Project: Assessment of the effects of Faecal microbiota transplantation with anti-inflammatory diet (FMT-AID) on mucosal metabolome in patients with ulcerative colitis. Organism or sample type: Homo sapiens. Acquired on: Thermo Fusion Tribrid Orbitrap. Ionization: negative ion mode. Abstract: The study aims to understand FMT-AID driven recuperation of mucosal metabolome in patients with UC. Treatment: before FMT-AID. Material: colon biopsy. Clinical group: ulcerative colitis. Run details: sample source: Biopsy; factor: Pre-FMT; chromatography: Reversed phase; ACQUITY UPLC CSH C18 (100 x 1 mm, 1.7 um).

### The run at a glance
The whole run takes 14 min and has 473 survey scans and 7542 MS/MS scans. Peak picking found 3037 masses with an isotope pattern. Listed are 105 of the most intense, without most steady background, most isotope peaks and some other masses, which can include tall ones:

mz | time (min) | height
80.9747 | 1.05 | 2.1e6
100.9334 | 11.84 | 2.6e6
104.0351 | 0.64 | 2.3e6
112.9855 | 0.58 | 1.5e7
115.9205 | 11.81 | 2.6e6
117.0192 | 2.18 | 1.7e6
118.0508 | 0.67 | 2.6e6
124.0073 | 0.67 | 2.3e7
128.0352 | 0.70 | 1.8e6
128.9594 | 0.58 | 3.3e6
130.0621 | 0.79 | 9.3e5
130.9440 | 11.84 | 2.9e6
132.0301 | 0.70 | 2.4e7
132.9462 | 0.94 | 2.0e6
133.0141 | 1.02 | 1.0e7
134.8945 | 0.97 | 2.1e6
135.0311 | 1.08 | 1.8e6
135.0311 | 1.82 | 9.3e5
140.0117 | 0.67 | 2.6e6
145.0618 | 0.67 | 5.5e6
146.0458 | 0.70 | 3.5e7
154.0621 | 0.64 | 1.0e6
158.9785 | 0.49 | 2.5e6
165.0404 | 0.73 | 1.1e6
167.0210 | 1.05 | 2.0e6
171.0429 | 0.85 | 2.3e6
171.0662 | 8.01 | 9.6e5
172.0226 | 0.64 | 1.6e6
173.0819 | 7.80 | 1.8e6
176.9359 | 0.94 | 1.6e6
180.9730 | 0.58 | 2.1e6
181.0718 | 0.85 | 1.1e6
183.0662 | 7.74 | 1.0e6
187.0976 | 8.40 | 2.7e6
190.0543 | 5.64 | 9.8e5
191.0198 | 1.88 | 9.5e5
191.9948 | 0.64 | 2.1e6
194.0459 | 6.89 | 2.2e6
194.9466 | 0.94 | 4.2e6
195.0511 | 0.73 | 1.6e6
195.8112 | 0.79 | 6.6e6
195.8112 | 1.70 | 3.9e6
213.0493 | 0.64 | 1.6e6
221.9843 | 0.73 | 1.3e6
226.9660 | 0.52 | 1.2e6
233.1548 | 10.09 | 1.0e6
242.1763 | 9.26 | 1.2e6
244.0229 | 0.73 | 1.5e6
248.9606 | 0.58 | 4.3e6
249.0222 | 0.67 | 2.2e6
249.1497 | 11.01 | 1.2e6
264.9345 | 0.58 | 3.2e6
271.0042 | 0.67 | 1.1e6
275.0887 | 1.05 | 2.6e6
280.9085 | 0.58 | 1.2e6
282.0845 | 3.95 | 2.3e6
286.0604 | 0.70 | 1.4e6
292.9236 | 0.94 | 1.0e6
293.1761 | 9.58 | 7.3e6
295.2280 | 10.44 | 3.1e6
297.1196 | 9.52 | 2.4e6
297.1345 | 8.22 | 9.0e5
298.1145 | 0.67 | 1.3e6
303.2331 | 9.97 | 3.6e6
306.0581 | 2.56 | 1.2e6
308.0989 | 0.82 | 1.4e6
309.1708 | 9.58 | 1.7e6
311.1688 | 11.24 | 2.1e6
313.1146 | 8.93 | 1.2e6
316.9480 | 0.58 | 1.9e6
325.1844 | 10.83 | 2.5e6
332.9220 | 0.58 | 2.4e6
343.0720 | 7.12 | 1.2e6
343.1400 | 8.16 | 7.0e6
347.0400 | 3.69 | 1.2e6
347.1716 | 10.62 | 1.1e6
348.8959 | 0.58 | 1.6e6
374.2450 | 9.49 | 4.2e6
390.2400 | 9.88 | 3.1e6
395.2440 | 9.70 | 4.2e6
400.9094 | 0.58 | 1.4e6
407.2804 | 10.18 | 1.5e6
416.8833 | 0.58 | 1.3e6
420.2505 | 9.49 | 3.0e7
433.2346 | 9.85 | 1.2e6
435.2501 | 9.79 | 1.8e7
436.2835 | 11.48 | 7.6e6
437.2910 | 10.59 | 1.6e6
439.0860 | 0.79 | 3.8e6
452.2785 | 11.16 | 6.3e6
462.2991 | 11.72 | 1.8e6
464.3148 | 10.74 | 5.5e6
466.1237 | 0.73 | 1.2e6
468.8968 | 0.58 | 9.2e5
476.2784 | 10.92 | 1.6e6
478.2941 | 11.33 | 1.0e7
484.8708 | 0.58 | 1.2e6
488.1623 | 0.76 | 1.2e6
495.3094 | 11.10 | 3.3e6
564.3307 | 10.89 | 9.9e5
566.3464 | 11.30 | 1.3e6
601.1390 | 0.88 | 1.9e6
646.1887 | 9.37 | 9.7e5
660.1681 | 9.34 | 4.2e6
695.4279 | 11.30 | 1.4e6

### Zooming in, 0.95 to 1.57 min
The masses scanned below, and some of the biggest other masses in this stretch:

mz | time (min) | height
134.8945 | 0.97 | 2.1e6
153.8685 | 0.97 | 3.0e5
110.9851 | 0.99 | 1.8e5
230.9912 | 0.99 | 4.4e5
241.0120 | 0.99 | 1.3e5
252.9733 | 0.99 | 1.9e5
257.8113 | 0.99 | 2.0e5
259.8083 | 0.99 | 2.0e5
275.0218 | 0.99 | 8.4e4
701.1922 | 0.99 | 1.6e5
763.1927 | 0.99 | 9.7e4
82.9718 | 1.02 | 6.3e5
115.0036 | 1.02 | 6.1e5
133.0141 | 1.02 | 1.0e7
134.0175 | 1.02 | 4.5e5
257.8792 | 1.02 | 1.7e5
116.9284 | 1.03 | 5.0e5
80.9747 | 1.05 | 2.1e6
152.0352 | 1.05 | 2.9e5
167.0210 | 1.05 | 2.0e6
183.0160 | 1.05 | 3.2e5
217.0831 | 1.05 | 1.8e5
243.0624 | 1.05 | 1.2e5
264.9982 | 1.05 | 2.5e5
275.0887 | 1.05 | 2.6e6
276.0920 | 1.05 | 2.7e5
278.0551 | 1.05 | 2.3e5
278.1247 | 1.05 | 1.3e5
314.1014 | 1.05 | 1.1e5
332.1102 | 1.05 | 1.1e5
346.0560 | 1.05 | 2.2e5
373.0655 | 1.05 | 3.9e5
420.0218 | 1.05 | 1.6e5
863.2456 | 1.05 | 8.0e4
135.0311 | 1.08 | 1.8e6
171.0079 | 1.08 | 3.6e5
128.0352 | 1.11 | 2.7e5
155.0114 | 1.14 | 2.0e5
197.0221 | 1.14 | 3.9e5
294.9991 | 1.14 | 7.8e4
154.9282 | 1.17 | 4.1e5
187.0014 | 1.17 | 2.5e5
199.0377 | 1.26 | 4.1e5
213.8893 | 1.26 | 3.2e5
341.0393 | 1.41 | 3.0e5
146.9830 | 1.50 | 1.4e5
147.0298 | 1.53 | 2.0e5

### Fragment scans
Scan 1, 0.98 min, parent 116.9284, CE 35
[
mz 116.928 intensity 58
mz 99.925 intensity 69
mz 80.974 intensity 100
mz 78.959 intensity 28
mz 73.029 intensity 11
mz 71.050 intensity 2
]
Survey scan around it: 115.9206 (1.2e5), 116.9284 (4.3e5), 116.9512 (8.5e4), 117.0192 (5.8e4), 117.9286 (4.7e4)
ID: Reads as inorganic or metal-containing ion. Confidence 0.80.

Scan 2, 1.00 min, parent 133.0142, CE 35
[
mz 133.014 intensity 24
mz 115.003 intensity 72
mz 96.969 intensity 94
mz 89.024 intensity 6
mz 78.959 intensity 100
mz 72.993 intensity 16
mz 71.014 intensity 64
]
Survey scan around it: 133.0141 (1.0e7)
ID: Ion formula C4H5O5-; adduct and structure open. Much of the strong signal is not assigned to this ion.

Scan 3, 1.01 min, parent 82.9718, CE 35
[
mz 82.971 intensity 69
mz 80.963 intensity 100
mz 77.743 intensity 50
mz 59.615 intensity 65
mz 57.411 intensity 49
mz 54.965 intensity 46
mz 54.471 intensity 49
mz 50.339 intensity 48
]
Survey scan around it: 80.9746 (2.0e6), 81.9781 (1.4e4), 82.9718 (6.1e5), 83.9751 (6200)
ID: Reads as inorganic or metal-containing ion. This scan alone may not settle the call. Confidence 0.78.

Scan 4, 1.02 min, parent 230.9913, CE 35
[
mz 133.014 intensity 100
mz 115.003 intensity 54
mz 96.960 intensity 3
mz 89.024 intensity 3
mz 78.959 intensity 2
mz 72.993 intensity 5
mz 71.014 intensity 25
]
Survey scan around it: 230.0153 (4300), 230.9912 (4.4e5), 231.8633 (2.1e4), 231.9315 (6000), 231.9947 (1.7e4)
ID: C4H8O9P-; most likely C4H9O9P as [M-H]-. No structure assigned. Confidence 0.86.
Peak formulas, by exact mass: 71.014 C3H3O2-; 72.993 C2HO3-; 115.003 C4H3O4-; 133.014 C4H5O5- (H3PO4 lost)

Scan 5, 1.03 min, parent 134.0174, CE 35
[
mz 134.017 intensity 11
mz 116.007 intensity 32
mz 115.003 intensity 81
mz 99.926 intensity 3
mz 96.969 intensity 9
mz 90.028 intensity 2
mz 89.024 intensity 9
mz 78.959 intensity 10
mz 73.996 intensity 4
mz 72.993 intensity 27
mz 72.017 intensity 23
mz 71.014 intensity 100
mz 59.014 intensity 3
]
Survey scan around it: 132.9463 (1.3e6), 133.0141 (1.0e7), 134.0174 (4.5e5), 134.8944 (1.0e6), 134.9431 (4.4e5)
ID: C4H5O5-; most likely C4H6O5 as [M-H]-. No structure assigned. The selected precursor is its M+1 isotope peak. Confidence 0.80.

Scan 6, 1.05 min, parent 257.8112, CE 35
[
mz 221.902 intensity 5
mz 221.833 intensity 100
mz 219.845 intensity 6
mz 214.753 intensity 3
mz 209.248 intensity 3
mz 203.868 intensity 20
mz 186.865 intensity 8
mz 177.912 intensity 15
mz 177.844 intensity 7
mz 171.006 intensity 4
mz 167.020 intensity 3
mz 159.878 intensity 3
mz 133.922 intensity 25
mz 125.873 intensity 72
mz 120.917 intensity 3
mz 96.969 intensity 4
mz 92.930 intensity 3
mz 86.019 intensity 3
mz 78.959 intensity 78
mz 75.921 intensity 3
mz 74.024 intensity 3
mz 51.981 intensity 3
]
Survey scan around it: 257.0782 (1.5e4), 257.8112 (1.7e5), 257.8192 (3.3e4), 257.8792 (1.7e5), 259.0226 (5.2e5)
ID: Reads as inorganic or metal-containing ion. Confidence 0.80. The spectrum may be mixed.

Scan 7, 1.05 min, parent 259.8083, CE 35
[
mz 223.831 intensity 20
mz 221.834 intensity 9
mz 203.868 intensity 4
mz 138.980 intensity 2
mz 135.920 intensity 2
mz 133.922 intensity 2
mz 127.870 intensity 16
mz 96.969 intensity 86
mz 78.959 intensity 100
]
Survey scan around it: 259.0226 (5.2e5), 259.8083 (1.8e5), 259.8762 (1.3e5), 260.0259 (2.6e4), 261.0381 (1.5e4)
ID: Reads as inorganic or metal-containing ion. Confidence 0.80.

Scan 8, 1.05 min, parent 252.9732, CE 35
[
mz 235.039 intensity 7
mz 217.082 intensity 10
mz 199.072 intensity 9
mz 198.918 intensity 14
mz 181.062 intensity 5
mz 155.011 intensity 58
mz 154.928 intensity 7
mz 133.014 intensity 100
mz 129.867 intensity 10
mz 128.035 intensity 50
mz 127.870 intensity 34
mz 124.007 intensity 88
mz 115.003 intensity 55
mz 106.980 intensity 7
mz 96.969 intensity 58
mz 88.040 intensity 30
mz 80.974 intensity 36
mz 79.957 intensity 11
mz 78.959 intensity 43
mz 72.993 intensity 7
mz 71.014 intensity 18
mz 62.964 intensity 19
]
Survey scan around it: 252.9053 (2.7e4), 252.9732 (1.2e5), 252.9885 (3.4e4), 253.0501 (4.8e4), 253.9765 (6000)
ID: Appears at about the same time as scan 4, and together they fit one molecule, C4H9O9P, as [M-H]- there and [M+Na-2H]- here. So this ion is probably C4H7NaO9P-.
Peak formulas, by exact mass: 71.014 C3H3O2-; 72.993 C2HO3-; 78.959 O3P-; 80.974 H2O3P-; 96.969 H2O4P-; 115.003 C4H3O4-; 133.014 C4H5O5-

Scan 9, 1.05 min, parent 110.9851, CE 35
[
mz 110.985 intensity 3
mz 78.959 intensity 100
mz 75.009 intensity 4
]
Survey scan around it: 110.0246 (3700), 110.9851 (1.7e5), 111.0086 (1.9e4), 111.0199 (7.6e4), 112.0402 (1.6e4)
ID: Likely Methyl dihydrogen phosphate, COP(=O)(O)O (CH5O4P, [M-H]-). This scan alone may not settle the call. Confidence 0.77.
Candidates for CH5O4P [M-H]-, with the chance of each: Methyl dihydrogen phosphate, COP(=O)(O)O, p=0.77; none of these, p=0.23
Peak formulas, by exact mass: 78.959 O3P- metaphosphate; 110.985 precursor

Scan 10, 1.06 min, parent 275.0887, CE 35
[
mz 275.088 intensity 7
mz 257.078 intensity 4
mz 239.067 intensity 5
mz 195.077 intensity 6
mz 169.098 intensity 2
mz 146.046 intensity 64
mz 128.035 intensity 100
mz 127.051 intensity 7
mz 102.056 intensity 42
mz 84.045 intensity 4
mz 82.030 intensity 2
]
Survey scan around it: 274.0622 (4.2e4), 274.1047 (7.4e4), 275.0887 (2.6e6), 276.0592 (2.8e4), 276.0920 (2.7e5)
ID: Ion formula C10H15N2O7-; adduct and structure open. Confidence 1.00. Likely class: Carboxylic acids and derivatives.
Peak formulas, by exact mass: 84.045 C4H6NO-; 102.056 C4H8NO2-; 127.051 C5H7N2O2-; 128.035 C5H6NO3-; 146.046 C5H8NO4-; 195.077 C9H11N2O3- (CH4O4 lost); 239.067 C10H11N2O5- (2 H2O lost); 275.088 precursor

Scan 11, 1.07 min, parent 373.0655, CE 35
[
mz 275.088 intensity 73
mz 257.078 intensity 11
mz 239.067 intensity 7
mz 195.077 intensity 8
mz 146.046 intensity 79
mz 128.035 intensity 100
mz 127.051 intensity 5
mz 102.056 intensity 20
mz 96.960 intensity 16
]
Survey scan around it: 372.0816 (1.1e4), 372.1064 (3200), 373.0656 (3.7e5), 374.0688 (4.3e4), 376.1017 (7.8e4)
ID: Best formula C10H19N2O11P as [M-H]-; not identified further.
Peak formulas, by exact mass: 102.056 C4H8NO2-; 127.051 C5H7N2O2-; 128.035 C5H6NO3-; 146.046 C5H8NO4-; 195.077 C9H11N2O3-; 275.088 C10H15N2O7- (H3PO4 lost)

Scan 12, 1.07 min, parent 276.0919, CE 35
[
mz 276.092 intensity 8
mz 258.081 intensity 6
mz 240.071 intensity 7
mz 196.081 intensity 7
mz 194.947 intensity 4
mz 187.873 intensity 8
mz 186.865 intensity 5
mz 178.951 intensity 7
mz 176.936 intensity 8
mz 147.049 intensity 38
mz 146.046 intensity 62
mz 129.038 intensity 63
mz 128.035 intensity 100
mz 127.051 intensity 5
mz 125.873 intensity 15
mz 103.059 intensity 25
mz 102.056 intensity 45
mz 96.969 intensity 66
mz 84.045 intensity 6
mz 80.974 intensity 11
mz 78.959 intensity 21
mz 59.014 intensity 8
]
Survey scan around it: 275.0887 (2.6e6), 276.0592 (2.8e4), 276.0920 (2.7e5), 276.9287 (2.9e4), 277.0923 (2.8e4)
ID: Ion formula C10H15N2O7-; adduct and structure open. The selected precursor is its M+1 isotope peak.

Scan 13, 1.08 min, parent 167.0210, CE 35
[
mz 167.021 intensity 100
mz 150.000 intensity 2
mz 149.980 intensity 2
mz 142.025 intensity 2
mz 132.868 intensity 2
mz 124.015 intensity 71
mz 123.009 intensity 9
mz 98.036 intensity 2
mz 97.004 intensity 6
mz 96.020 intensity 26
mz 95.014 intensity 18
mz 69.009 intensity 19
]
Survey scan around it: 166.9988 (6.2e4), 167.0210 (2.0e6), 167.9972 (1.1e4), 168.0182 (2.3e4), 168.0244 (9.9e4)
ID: Level 2: Uric acid | C5H4N4O3 | [M-H]- | Oc1nc(O)c2nc(O)[nH]c2n1.
Peak formulas, by exact mass: 69.009 C2HN2O- (C3H2N2O2 lost); 96.020 C3H2N3O- (C2HNO2 lost); 97.004 C3HN2O2- (C2H2N2O lost); 124.015 C4H2N3O2- (HNCO lost); 167.021 precursor

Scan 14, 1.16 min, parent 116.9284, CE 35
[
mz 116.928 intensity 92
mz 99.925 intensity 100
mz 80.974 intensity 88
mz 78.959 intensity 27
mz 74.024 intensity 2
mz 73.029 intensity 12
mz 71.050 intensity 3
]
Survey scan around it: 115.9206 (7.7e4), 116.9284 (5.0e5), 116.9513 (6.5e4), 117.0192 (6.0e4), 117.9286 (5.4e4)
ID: Reads as inorganic or metal-containing ion. Confidence 0.80.

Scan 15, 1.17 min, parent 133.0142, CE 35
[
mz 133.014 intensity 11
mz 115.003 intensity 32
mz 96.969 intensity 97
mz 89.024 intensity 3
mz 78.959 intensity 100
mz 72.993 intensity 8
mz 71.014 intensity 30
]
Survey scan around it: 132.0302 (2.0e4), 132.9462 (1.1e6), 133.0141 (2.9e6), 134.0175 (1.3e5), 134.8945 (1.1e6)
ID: Ion formula C4H5O5-; adduct and structure open. Much of the strong signal is not assigned to this ion.

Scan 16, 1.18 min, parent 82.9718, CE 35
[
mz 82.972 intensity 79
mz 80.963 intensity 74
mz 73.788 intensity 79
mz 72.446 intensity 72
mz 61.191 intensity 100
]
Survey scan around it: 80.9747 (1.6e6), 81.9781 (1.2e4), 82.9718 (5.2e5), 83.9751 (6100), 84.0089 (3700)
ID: Reads as inorganic or metal-containing ion. This scan alone may not settle the call. Confidence 0.78.

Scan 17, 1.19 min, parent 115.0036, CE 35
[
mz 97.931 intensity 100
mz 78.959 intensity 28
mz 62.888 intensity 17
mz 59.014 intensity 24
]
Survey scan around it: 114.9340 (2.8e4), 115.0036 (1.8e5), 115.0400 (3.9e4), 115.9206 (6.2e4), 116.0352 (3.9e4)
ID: Elutes with scan 4, which has this ion among its fragments, so it may be a piece formed before the scan. From this scan alone: Tentative composition C4H3O4-. Much of the strong signal is not assigned to this ion.

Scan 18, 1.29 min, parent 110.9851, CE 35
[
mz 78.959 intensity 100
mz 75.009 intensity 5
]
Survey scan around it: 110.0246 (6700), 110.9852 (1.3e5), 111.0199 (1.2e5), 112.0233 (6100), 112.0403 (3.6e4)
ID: Likely Methyl dihydrogen phosphate, COP(=O)(O)O (CH5O4P, [M-H]-). Confidence 0.75. The spectrum may be mixed.
Candidates for CH5O4P [M-H]-, with the chance of each: Methyl dihydrogen phosphate, COP(=O)(O)O, p=0.75; none of these, p=0.25
Peak formulas, by exact mass: 78.959 O3P- metaphosphate

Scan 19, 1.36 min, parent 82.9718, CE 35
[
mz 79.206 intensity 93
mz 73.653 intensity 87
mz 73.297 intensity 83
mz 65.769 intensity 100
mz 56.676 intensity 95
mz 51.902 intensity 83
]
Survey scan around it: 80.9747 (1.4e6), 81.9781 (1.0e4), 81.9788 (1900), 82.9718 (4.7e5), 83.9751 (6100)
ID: Reads as inorganic or metal-containing ion. This scan alone may not settle the call. Confidence 0.78.

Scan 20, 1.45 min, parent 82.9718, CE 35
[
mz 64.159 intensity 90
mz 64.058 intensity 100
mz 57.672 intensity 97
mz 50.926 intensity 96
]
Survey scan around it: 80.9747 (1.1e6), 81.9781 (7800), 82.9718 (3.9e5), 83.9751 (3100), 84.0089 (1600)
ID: Reads as inorganic or metal-containing ion. This scan alone may not settle the call. Confidence 0.78.

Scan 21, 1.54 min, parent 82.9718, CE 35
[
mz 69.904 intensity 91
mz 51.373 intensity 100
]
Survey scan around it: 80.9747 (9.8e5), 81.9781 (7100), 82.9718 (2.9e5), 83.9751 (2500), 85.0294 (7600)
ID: Reads as inorganic or metal-containing ion. This scan alone may not settle the call. Confidence 0.78.

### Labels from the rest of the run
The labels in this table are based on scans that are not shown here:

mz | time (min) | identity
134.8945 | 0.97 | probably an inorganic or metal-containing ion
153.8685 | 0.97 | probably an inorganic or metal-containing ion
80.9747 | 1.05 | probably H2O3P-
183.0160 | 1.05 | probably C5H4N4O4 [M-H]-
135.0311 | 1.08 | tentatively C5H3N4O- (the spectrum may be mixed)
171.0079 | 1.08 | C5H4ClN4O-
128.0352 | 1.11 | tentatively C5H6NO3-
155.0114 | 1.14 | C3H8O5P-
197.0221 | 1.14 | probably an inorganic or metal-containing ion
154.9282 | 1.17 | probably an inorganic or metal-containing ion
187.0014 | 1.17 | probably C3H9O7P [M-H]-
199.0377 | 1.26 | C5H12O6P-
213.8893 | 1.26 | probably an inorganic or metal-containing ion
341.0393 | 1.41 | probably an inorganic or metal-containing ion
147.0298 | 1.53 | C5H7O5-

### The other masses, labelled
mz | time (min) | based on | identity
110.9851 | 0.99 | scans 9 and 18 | likely Methyl dihydrogen phosphate, CH5O4P [M-H]-
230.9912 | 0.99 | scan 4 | probably C4H9O9P [M-H]-
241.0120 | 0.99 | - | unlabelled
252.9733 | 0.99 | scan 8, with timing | probably [M+Na-2H]- of the molecule that gives 230.9912 (C4H9O9P)
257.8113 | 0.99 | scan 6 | probably an inorganic or metal-containing ion
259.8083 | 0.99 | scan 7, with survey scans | probably an isotope peak of 257.8113
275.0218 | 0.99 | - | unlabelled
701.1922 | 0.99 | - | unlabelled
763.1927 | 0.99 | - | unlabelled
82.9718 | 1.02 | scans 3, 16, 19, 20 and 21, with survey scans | probably an isotope peak of 80.9747
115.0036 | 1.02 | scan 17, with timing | C4H3O4-, probably an in-source fragment of the molecule that gives 230.9912 (C4H9O9P)
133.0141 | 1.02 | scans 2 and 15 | probably C4H5O5- (the spectrum may be mixed)
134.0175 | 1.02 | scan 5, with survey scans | probably an isotope peak of 133.0141
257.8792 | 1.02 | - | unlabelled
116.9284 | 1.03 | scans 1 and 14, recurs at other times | probably an inorganic or metal-containing ion (perhaps background, or a peak's tail)
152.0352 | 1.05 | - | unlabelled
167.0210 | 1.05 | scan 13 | putatively Uric acid, C5H4N4O3 [M-H]-
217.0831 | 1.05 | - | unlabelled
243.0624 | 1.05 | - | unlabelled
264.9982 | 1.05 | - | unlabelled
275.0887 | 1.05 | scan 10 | C10H15N2O7-
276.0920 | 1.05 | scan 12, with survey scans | probably an isotope peak of 275.0887
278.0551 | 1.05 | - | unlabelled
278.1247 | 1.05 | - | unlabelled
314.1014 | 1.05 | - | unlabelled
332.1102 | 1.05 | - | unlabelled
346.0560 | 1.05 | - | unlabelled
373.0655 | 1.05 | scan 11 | probably C10H19N2O11P [M-H]-
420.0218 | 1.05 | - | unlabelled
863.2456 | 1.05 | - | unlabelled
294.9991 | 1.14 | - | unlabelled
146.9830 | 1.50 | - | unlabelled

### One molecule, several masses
- At 0.99 min, 3 masses probably come from one molecule, C4H9O9P: 230.9912 [M-H]-, 252.9733 [M+Na-2H]- and 115.0036 fragment.